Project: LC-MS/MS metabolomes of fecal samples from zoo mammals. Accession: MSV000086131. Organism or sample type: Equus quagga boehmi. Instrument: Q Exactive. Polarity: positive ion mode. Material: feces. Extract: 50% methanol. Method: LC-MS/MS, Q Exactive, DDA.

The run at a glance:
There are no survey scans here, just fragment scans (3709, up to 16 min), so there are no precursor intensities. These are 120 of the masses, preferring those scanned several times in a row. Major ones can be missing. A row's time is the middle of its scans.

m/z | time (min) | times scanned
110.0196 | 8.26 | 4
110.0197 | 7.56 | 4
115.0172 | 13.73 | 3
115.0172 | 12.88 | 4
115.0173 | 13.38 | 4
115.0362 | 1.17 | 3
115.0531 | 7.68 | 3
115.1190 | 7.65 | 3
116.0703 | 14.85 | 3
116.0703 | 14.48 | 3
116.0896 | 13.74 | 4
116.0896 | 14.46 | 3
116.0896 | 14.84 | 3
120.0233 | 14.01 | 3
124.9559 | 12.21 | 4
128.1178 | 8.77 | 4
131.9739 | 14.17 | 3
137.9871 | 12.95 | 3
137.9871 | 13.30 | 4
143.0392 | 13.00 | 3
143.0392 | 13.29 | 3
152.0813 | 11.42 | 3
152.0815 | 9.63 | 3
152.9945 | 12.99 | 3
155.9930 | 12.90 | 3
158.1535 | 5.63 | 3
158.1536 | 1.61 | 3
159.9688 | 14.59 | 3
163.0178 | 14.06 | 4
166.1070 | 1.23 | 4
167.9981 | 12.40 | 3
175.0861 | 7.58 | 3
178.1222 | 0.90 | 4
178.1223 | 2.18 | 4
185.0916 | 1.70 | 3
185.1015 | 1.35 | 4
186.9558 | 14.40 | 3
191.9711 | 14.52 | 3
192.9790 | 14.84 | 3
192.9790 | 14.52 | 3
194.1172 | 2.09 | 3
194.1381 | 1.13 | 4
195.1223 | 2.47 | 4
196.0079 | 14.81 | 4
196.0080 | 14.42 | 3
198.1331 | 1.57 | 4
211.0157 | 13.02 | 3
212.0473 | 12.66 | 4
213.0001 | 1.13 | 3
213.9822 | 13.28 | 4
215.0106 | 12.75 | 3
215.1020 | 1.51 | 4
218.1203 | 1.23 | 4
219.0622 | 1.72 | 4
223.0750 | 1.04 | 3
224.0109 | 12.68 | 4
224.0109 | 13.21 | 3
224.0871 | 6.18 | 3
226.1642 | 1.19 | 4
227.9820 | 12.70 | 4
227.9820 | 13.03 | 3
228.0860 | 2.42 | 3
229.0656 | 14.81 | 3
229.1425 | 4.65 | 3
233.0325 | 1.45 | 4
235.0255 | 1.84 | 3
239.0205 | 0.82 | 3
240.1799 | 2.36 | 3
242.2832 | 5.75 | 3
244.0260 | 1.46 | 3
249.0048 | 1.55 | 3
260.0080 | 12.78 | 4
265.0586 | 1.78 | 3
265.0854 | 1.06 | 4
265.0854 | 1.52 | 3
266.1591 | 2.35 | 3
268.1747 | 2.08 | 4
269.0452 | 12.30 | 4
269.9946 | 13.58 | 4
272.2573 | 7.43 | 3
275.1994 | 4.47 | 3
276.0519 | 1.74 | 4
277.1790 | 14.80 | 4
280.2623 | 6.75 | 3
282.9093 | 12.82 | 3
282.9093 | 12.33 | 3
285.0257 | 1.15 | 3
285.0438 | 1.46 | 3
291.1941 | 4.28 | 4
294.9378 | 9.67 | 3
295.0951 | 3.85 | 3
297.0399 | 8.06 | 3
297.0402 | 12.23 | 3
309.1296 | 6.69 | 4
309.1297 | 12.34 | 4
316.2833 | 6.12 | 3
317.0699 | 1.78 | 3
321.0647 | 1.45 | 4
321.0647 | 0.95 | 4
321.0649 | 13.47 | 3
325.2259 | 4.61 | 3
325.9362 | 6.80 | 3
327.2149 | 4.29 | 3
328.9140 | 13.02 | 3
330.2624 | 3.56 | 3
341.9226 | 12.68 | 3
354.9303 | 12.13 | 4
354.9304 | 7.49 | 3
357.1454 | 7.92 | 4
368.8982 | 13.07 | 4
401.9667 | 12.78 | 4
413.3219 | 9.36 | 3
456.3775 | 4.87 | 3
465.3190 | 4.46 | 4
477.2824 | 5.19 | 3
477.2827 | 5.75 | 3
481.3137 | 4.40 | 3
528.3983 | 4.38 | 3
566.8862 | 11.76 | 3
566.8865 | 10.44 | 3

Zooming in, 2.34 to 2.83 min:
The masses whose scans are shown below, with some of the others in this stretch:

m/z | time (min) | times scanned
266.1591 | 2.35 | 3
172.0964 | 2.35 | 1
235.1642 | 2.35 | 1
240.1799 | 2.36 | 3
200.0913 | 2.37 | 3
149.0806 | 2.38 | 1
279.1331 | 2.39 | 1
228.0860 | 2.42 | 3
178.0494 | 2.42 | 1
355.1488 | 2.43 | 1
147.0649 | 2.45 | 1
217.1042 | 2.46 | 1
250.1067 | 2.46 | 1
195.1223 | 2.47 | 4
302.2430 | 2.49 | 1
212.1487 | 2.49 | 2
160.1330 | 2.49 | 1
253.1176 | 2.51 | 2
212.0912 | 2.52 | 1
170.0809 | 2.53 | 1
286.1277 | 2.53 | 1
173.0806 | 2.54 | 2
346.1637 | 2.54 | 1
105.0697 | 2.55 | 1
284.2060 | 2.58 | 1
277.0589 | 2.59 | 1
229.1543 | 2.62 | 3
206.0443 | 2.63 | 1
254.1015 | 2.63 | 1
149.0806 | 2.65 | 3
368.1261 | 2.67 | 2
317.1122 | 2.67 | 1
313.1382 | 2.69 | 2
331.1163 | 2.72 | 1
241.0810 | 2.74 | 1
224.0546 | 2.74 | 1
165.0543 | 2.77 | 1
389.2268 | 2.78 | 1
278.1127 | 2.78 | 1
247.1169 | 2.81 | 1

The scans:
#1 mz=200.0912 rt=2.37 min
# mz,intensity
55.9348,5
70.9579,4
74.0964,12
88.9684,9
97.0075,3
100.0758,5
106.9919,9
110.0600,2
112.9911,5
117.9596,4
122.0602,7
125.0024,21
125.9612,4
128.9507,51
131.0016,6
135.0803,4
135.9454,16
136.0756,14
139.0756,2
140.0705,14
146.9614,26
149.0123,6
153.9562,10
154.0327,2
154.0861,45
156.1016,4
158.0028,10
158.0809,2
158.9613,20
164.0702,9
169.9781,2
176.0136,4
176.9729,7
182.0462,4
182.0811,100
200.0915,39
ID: Composition C9H14NO4+; not identified further. Estimated probability 0.96.
Peaks: 100.0758 C5H10NO+ | 122.0602 C7H8NO+ | 136.0756 C8H10NO+ | 140.0705 C7H10NO2+ | 154.0861 C8H12NO2+ | 156.1016 C8H14NO2+ | 164.0702 C9H10NO2+ | 182.0811 C9H12NO3+ | 200.0915 C9H14NO4+ (precursor)

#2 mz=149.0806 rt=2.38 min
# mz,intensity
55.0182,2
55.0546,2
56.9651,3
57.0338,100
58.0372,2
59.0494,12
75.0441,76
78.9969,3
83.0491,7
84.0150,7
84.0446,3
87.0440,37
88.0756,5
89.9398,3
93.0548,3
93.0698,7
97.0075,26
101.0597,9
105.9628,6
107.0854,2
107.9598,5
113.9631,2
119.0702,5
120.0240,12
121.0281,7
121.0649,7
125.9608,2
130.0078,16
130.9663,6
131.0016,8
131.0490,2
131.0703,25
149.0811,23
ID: Composition C6H13O4+; not identified further. Estimated probability 0.99.
Peaks: 57.0338 C3H5O+ | 59.0494 C3H7O+ | 75.0441 C3H7O2+ | 83.0491 C5H7O+ | 87.0440 C4H7O2+ | 101.0597 C5H9O2+ | 119.0702 C5H11O3+ | 131.0703 C6H11O3+ | 149.0811 C6H13O4+ (precursor)

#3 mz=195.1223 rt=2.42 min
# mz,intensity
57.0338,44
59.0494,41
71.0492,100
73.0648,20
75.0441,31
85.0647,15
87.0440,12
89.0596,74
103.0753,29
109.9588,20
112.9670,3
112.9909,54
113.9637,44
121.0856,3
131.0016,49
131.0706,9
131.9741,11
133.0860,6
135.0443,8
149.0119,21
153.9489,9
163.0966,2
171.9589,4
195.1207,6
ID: C8H19O5+; most likely C8H18O5 as [M+H]+. No structure assigned. Estimated probability 0.97.
Peaks: 57.0338 C3H5O+ | 59.0494 C3H7O+ | 71.0492 C4H7O+ | 73.0648 C4H9O+ | 75.0441 C3H7O2+ | 85.0647 C5H9O+ | 87.0440 C4H7O2+ | 89.0596 C4H9O2+ | 103.0753 C5H11O2+ | 131.0706 C6H11O3+ | 133.0860 C6H13O3+ | 195.1207 C8H19O5+ (precursor)
Ranked candidates for C8H18O5 [M+H]+: 3-(2,3-dimethoxypropoxy)propane-1,2-diol, COCC(COCC(O)CO)OC, p=0.14 | 3-(3-hydroxy-2-methoxypropoxy)-2-methoxypropan-1-ol, COC(CO)COCC(CO)OC, p=0.05 | 1-(2-hydroxy-3-methoxypropoxy)-3-methoxypropan-2-ol, COCC(O)COCC(O)COC, p=0.04 | 2-(1-hydroxy-3-methoxypropan-2-yl)oxy-3-methoxypropan-1-ol, COCC(CO)OC(CO)COC, p=0.03 | 3-(1,3-dimethoxypropan-2-yloxy)propane-1,2-diol, COCC(COC)OCC(O)CO, p=0.03 | something else, p=0.71

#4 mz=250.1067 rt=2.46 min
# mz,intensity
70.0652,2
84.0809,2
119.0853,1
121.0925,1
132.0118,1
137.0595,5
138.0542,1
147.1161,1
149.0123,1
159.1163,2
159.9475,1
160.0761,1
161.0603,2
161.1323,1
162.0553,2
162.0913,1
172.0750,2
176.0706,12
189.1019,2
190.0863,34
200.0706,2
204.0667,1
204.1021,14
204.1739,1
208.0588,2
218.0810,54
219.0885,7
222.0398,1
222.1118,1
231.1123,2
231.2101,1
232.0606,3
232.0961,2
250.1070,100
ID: Composition C13H16NO4+; not identified further. Estimated probability 0.99.
Peaks: 84.0809 C5H10N+ | 137.0595 C8H9O2+ | 159.1163 C12H15+ | 176.0706 C10H10NO2+ | 190.0863 C11H12NO2+ | 204.1021 C12H14NO2+ | 218.0810 C12H12NO3+ | 219.0885 C12H13NO3+• | 250.1070 C13H16NO4+ (precursor)

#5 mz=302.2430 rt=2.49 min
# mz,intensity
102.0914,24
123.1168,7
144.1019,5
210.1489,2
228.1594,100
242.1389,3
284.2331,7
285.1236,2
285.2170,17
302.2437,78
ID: C15H32N3O3+; most likely C15H31N3O3 as [M+H]+. No structure assigned. Estimated probability 0.76.
Peaks: 102.0914 C5H12NO+ | 123.1168 C9H15+ | 144.1019 C7H14NO2+ | 228.1594 C12H22NO3+ | 284.2331 C15H30N3O2+ | 285.2170 C15H29N2O3+ | 302.2437 C15H32N3O3+ (precursor)

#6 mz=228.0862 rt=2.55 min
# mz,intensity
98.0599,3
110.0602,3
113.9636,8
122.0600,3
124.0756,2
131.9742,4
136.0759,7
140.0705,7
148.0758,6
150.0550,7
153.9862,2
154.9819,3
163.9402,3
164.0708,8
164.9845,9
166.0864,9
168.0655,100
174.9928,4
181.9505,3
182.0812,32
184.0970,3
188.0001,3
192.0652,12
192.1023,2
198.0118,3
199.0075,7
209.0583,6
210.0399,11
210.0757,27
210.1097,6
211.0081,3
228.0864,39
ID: C10H14NO5+; most likely C10H13NO5 as [M+H]+. No structure assigned. Estimated probability 0.92.
Peaks: 136.0759 C8H10NO+ | 140.0705 C7H10NO2+ | 148.0758 C9H10NO+ | 150.0550 C8H8NO2+ | 164.0708 C9H10NO2+ | 166.0864 C9H12NO2+ | 168.0655 C8H10NO3+ | 182.0812 C9H12NO3+ | 192.0652 C10H10NO3+ | 210.0757 C10H12NO4+ | 228.0864 C10H14NO5+ (precursor)

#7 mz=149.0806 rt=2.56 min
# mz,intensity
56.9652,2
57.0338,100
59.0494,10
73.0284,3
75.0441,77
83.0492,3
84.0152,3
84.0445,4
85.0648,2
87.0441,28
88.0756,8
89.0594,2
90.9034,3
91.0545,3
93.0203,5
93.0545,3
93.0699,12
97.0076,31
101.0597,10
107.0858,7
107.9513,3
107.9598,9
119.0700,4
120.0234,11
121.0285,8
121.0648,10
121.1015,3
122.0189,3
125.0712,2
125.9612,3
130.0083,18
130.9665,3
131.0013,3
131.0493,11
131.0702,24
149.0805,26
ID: Composition C6H13O4+; not identified further. Estimated probability 0.99.
Peaks: 57.0338 C3H5O+ | 59.0494 C3H7O+ | 75.0441 C3H7O2+ | 87.0441 C4H7O2+ | 101.0597 C5H9O2+ | 131.0702 C6H11O3+ | 149.0805 C6H13O4+ (precursor)

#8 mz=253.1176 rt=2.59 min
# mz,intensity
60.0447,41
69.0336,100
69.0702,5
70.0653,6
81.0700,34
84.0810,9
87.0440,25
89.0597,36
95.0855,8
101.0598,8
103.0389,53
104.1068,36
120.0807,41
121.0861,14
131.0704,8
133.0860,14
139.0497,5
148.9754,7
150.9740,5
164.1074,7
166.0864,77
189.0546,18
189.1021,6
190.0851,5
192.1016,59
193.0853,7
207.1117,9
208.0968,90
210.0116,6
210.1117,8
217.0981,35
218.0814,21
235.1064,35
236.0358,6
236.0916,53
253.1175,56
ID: Composition C12H17N2O4+; not identified further. Estimated probability 0.93.
Peaks: 60.0447 C2H6NO+ | 69.0336 C4H5O+ | 69.0702 C5H9+ | 70.0653 C4H8N+ | 81.0700 C6H9+ | 84.0810 C5H10N+ | 87.0440 C4H7O2+ | 89.0597 C4H9O2+ | 95.0855 C7H11+ | 101.0598 C5H9O2+ | 103.0389 C4H7O3+ | 120.0807 C8H10N+ | 131.0704 C6H11O3+ | 133.0860 C6H13O3+ | 139.0497 C6H7N2O2+ | 164.1074 C10H14NO+ | 166.0864 C9H12NO2+ | 189.0546 C11H9O3+ | 189.1021 C11H13N2O+ | 192.1016 C11H14NO2+ | 193.0853 C11H13O3+ | 207.1117 C11H15N2O2+ | 208.0968 C11H14NO3+ | 210.1117 C11H16NO3+ | 218.0814 C12H12NO3+ | 236.0916 C12H14NO4+ | 253.1175 C12H17N2O4+ (precursor)

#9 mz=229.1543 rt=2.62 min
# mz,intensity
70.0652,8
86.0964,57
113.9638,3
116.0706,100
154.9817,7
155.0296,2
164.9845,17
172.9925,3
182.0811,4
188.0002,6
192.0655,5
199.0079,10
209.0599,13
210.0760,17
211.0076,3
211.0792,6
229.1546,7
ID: C11H21N2O3+; most likely C11H20N2O3 as [M+H]+. No structure assigned. Estimated probability 0.95. Likely class: Carboxylic acids and derivatives.
Peaks: 70.0652 C4H8N+ | 86.0964 C5H12N+ | 116.0706 C5H10NO2+ | 229.1546 C11H21N2O3+ (precursor)
Ranked candidates for C11H20N2O3 [M+H]+: H-Ile-Pro-OH, CCC(C)C(N)C(=O)N1CCCC1C(=O)O, p=0.32 | Leucylproline, CC(C)CC(N)C(=O)N1CCCC1C(=O)O, p=0.09 | something else, p=0.59

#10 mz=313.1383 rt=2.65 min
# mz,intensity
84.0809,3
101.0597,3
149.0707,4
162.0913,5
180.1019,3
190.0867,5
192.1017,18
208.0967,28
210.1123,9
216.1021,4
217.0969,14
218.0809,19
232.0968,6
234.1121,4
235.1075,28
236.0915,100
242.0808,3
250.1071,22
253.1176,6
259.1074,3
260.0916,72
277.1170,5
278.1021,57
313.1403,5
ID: C14H21N2O6+; most likely C14H20N2O6 as [M+H]+. No structure assigned. Estimated probability 0.84.
Peaks: 162.0913 C10H12NO+ | 190.0867 C11H12NO2+ | 192.1017 C11H14NO2+ | 208.0967 C11H14NO3+ | 210.1123 C11H16NO3+ | 216.1021 C13H14NO2+ | 217.0969 C12H13N2O2+ | 218.0809 C12H12NO3+ | 232.0968 C13H14NO3+ | 235.1075 C12H15N2O3+ | 236.0915 C12H14NO4+ | 250.1071 C13H16NO4+ | 253.1176 C12H17N2O4+ | 260.0916 C14H14NO4+ | 278.1021 C14H16NO5+ | 313.1403 C14H21N2O6+ (precursor)

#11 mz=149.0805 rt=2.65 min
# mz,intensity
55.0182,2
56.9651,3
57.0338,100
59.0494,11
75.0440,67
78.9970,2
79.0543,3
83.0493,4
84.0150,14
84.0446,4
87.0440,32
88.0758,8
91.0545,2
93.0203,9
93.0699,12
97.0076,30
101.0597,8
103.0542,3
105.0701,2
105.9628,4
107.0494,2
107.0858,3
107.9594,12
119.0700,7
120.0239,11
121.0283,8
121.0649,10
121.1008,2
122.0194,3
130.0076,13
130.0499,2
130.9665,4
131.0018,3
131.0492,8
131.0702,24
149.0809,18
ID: Composition C6H13O4+; not identified further. Estimated probability 0.99.
Peaks: 57.0338 C3H5O+ | 59.0494 C3H7O+ | 75.0440 C3H7O2+ | 83.0493 C5H7O+ | 87.0440 C4H7O2+ | 101.0597 C5H9O2+ | 119.0700 C5H11O3+ | 131.0702 C6H11O3+ | 149.0809 C6H13O4+ (precursor)

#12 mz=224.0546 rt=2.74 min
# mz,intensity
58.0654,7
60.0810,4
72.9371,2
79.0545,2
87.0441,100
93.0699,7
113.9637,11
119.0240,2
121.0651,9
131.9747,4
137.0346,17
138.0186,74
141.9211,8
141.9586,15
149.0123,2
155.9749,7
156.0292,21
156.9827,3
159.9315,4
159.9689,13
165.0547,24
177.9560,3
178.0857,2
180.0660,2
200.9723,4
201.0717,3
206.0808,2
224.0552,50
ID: Composition C10H10NO5+; not identified further. This ion alone may not settle the call. Estimated probability 0.94.
Peaks: 87.0441 C4H7O2+ | 93.0699 C7H9+ | 121.0651 C8H9O+ | 138.0186 C6H4NO3+ | 156.0292 C6H6NO4+ | 165.0547 C9H9O3+ | 224.0552 C10H10NO5+ (precursor)

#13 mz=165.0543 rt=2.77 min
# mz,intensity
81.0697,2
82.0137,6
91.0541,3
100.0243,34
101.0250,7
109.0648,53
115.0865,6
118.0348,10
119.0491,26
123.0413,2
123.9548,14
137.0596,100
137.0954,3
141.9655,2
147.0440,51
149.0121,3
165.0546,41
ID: Composition C9H9O3+; not identified further. Estimated probability 0.99.
Peaks: 109.0648 C7H9O+ | 119.0491 C8H7O+ | 137.0596 C8H9O2+ | 147.0440 C9H7O2+ | 165.0546 C9H9O3+ (precursor)

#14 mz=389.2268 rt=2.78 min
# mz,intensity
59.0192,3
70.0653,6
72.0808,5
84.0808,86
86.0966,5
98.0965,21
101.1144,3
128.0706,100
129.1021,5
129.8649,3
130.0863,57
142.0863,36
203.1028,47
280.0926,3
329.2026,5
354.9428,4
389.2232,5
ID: C18H33N2O7+; most likely C18H32N2O7 as [M+H]+. No structure assigned. Estimated probability 0.94. Likely class: Carboxylic acids and derivatives.
Peaks: 70.0653 C4H8N+ | 72.0808 C4H10N+ | 84.0808 C5H10N+ | 86.0966 C5H12N+ | 98.0965 C6H12N+ | 128.0706 C6H10NO2+ | 129.1021 C6H13N2O+ | 130.0863 C6H12NO2+ | 142.0863 C7H12NO2+ | 203.1028 C8H15N2O4+

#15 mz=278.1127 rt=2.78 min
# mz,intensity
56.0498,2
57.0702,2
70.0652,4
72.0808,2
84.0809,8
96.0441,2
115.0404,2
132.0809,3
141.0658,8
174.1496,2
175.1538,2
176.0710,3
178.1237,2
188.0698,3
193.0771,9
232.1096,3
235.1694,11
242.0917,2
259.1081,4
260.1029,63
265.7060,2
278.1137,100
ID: Ion formula probably C13H16N3O4+. Estimated probability 0.61.
Peaks: 70.0652 C4H8N+ | 84.0809 C5H10N+ | 132.0809 C9H10N+ | 141.0658 C6H9N2O2+ | 176.0710 C10H10NO2+ | 188.0698 C11H10NO2+ | 260.1029 C13H14N3O3+ | 278.1137 C13H16N3O4+ (precursor)
Ranked candidates for C13H15N3O4 [M+H]+: CC(C)CCc1cc(C(=O)O)nc2nc(O)[nH]c(=O)c12, p=0.25 | something else, p=0.75

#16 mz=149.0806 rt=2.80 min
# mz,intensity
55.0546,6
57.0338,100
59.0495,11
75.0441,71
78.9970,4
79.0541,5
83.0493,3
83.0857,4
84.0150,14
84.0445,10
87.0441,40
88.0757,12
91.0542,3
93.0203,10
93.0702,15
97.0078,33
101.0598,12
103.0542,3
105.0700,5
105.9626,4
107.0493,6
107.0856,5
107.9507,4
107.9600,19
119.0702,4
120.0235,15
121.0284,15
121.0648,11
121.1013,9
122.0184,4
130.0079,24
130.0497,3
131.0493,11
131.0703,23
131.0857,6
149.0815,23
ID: Composition C6H13O4+; not identified further. Estimated probability 0.99.
Peaks: 55.0546 C4H7+ | 57.0338 C3H5O+ | 59.0495 C3H7O+ | 75.0441 C3H7O2+ | 87.0441 C4H7O2+ | 101.0598 C5H9O2+ | 119.0702 C5H11O3+ | 131.0703 C6H11O3+ | 149.0815 C6H13O4+ (precursor)

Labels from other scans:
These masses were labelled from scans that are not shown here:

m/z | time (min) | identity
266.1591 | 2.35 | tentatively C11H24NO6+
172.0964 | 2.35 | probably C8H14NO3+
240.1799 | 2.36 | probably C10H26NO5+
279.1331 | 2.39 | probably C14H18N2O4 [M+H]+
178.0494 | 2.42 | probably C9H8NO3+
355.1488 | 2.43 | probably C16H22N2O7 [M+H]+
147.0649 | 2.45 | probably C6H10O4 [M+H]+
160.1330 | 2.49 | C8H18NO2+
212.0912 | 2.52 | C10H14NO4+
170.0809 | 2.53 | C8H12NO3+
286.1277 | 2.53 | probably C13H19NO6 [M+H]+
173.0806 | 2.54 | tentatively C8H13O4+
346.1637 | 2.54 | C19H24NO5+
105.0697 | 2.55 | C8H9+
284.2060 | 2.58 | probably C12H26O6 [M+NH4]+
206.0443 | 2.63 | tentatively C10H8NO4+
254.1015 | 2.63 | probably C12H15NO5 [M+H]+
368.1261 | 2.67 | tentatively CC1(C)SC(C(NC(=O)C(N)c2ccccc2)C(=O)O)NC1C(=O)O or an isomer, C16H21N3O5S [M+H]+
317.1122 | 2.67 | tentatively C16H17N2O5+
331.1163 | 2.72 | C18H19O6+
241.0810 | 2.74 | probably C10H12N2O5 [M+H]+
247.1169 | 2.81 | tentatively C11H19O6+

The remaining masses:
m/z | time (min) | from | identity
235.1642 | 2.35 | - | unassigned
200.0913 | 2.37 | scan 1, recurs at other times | C9H14NO4+ (perhaps background, or a peak's tail)
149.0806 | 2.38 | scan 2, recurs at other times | C6H13O4+ (perhaps background, or a peak's tail)
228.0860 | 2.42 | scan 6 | probably C10H13NO5 [M+H]+
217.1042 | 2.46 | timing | probably [M+Na]+ of the molecule that gives 195.1223 (C8H18O5)
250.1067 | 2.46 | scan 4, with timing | probably [M+H-2H2O]+ of the molecule that gives 286.1277 (C13H19NO6)
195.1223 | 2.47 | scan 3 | probably C8H18O5 [M+H]+
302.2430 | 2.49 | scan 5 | probably C15H31N3O3 [M+H]+
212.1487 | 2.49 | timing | probably [M+NH4]+ of the molecule that gives 195.1223 (C8H18O5)
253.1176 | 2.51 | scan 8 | C12H17N2O4+
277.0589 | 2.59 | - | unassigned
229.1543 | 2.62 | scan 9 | probably C11H20N2O3 [M+H]+
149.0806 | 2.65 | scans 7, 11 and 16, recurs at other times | C6H13O4+ (perhaps background, or a peak's tail)
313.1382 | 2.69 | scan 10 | probably C14H20N2O6 [M+H]+
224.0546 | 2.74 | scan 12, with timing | probably [M+H-NH3]+ of the molecule that gives 241.0810 (C10H12N2O5)
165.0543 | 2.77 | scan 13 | C9H9O3+
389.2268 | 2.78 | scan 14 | probably C18H32N2O7 [M+H]+
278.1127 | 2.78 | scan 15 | tentatively C13H16N3O4+

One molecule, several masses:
- At 2.47 min, 3 masses probably come from one molecule, C8H18O5: 195.1223 [M+H]+, 217.1042 [M+Na]+ and 212.1487 [M+NH4]+.
- At 2.53 min, 2 masses probably come from one molecule, C13H19NO6: 286.1277 [M+H]+ and 250.1067 [M+H-2H2O]+.
- At 2.74 min, 2 masses probably come from one molecule, C10H12N2O5: 241.0810 [M+H]+ and 224.0546 [M+H-NH3]+.